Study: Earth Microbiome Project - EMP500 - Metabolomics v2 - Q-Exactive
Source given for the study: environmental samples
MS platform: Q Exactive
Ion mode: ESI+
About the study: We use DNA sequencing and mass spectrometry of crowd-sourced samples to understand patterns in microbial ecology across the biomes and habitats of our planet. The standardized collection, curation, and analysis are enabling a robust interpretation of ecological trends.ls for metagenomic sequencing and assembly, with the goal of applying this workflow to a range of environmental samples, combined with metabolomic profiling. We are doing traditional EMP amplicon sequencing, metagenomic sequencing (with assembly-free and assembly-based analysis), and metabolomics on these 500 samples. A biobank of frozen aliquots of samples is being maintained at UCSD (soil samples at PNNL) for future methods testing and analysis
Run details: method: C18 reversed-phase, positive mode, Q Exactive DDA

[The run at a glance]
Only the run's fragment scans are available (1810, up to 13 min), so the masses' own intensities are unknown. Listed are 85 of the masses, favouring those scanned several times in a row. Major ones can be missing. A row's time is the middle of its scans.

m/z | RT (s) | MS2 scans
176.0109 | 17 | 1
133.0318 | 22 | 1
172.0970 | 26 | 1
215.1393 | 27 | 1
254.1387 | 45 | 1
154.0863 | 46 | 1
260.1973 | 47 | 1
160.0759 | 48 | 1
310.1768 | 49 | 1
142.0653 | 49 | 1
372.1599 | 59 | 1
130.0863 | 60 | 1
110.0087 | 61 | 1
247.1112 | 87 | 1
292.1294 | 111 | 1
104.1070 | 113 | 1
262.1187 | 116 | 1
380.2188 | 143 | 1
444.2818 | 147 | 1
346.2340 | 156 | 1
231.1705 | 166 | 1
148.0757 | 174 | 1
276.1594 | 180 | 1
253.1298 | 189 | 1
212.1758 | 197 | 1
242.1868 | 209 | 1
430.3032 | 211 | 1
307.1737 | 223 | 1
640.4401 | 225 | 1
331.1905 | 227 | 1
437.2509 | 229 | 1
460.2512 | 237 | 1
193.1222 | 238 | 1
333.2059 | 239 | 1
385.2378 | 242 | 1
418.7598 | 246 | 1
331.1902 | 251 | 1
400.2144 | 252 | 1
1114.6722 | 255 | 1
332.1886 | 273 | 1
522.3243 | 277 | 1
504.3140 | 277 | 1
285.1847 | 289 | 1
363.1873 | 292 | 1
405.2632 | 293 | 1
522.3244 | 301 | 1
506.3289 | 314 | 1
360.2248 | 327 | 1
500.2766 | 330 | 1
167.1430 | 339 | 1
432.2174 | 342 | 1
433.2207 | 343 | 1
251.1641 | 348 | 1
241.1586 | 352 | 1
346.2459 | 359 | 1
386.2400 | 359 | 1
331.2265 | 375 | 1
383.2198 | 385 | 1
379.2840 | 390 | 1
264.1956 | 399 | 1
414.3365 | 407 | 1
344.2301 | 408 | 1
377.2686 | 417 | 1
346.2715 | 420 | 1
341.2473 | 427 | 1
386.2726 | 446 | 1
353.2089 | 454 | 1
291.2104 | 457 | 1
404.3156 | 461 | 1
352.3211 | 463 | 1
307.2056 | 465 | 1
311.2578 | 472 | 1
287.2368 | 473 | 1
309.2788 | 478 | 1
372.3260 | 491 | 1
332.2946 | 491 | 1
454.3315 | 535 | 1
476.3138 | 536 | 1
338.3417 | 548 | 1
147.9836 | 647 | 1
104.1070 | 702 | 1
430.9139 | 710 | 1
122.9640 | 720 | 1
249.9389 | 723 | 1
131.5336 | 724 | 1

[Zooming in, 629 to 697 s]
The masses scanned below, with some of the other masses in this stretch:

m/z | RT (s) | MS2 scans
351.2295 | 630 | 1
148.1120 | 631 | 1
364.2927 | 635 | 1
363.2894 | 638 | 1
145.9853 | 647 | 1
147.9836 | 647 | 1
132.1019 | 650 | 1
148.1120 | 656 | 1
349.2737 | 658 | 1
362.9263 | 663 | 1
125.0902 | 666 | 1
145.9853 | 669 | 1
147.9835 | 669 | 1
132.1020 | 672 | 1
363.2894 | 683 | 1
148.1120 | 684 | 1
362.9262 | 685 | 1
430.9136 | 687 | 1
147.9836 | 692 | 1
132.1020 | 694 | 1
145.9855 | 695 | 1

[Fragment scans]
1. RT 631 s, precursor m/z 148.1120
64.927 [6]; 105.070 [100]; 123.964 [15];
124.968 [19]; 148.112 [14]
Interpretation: Ion formula C10H14N+; adduct and structure open.
Annotated peaks: m/z 105.070 C8H9+ loss of C2H5N; m/z 148.112 C10H14N+ precursor

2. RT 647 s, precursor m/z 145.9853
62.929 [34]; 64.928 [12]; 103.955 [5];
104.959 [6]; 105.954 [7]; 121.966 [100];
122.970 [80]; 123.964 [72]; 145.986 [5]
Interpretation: Reads as inorganic or metal-containing ion.

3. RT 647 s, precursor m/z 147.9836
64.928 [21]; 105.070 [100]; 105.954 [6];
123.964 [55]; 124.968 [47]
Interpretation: Reads as inorganic or metal-containing ion.

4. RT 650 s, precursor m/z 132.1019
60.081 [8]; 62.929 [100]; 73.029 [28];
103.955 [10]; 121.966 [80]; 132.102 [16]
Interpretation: C6H14NO2+; most likely C6H14NO2 as [M]+. No structure assigned. Some main peaks are unassigned, so the spectrum may be mixed.

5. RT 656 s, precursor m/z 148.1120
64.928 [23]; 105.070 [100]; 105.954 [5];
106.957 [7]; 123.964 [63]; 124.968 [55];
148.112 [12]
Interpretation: Ion formula C10H14N+; adduct and structure open. A better scan would help confirm this. Some main peaks are unassigned, so the spectrum may be mixed.

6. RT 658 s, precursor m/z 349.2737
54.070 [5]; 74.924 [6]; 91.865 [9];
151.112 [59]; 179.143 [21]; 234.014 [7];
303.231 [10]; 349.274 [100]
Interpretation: Best ion formula, uncertain: C22H37O3+.
Annotated peaks: m/z 151.112 C10H15O+ loss of C12H22O2; m/z 179.143 C12H19O+ loss of C10H18O2; m/z 303.231 C20H31O2+ loss of C2H6O; m/z 349.274 C22H37O3+ precursor
Candidates for C22H36O3 [M+H]+, with the chance of each: 0.05 CCCC(C)(C)C1=CC(=O)C2(C)C(C(C)CCC(=O)O)CCC2C1C; 0.04 CCOC(=O)CC(C(C)CCC=C(C)C)C1(C)CCC(C)=C(C)C1=O; 0.04 13-(5-pentylfuran-2-yl)tridec-8-enoic acid, CCCCCc1ccc(CCCCC=CCCCCCCC(=O)O)o1; 0.87 none of these

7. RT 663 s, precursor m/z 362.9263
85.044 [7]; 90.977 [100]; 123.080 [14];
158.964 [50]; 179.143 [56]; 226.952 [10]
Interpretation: Reads as salt cluster ion.

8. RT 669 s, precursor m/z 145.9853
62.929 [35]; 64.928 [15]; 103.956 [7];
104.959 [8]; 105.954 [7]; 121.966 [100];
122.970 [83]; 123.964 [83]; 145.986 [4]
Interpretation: Reads as inorganic or metal-containing ion.

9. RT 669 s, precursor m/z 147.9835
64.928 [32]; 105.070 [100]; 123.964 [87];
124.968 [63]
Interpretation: Reads as inorganic or metal-containing ion.

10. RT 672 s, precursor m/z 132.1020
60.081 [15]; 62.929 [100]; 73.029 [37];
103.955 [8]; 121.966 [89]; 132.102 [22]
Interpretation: C6H14NO2+; most likely C6H14NO2 as [M]+. No structure assigned. Some main peaks are unassigned, so the spectrum may be mixed.

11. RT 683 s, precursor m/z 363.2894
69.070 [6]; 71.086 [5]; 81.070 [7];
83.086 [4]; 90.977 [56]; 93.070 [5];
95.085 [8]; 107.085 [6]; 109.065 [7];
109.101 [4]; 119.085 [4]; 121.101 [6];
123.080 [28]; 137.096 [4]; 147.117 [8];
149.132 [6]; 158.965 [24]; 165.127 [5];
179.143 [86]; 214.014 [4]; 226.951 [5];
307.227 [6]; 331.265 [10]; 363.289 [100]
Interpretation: Tentatively methyl 11-(3,4-dimethyl-5-pentylfuran-2-yl)undec-10-enoate, CCCCCc1oc(C=CCCCCCCCCC(=O)OC)c(C)c1C or a related isomer (C23H38O3, [M+H]+). Class: Fatty Acyls.
Annotated peaks: m/z 69.070 C5H9+; m/z 71.086 C5H11+; m/z 81.070 C6H9+; m/z 83.086 C6H11+; m/z 93.070 C7H9+; m/z 95.085 C7H11+; m/z 107.085 C8H11+; m/z 109.065 C7H9O+; m/z 109.101 C8H13+; m/z 119.085 C9H11+; m/z 121.101 C9H13+; m/z 123.080 C8H11O+; m/z 137.096 C9H13O+; m/z 147.117 C11H15+; m/z 149.132 C11H17+; m/z 165.127 C11H17O+ loss of C12H22O2; m/z 179.143 C12H19O+ loss of C11H20O2; m/z 307.227 C19H31O3+ loss of C4H8; m/z 363.289 C23H39O3+ precursor

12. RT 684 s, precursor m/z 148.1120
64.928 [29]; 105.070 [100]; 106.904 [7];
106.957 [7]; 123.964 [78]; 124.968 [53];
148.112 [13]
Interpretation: Ion formula C10H14N+; adduct and structure open. A better scan would help confirm this. Some main peaks are unassigned, so the spectrum may be mixed.

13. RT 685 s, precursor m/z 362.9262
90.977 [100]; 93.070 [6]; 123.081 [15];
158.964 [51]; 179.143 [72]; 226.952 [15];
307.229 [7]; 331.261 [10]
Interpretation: Reads as salt cluster ion.

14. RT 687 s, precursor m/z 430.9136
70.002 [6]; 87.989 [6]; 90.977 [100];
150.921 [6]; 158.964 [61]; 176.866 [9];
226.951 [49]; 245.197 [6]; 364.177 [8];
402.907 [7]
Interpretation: Reads as salt cluster ion.

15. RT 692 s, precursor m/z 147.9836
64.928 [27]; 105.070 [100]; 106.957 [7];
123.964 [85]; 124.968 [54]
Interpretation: Reads as inorganic or metal-containing ion.

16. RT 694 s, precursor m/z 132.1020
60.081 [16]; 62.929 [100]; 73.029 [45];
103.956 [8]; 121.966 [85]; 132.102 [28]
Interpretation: C6H14NO2+; most likely C6H14NO2 as [M]+. No structure assigned. Some main peaks are unassigned, so the spectrum may be mixed.

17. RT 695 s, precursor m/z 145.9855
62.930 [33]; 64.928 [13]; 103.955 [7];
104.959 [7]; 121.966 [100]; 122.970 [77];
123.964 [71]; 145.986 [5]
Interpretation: Reads as inorganic or metal-containing ion.

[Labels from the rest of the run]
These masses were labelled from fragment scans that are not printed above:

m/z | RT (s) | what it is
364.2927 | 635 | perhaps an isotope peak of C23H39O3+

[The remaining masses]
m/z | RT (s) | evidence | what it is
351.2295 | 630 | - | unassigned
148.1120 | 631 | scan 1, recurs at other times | C10H14N+ (perhaps background, or a peak's tail)
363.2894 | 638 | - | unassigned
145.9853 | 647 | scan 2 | probably an inorganic or metal-containing ion
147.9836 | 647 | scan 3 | probably an inorganic or metal-containing ion
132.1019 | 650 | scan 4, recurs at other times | probably C6H14NO2 [M]+ (the spectrum may be mixed) (perhaps background, or a peak's tail)
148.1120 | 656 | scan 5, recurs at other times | probably C10H14N+ (the spectrum may be mixed) (perhaps background, or a peak's tail)
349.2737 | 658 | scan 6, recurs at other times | tentatively C22H37O3+ (perhaps background, or a peak's tail)
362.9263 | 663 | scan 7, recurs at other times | probably a salt cluster ion (perhaps background, or a peak's tail)
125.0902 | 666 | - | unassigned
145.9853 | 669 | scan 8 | probably an inorganic or metal-containing ion
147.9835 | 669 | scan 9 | probably an inorganic or metal-containing ion
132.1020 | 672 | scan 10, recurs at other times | probably C6H14NO2 [M]+ (the spectrum may be mixed) (perhaps background, or a peak's tail)
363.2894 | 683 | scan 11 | tentatively methyl 11-(3,4-dimethyl-5-pentylfuran-2-yl)undec-10-enoate or an isomer, C23H38O3 [M+H]+
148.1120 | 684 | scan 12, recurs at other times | probably C10H14N+ (the spectrum may be mixed) (perhaps background, or a peak's tail)
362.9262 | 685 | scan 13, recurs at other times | probably a salt cluster ion (perhaps background, or a peak's tail)
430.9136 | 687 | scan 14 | probably a salt cluster ion
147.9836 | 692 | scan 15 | probably an inorganic or metal-containing ion
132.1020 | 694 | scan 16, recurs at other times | probably C6H14NO2 [M]+ (the spectrum may be mixed) (perhaps background, or a peak's tail)
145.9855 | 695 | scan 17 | probably an inorganic or metal-containing ion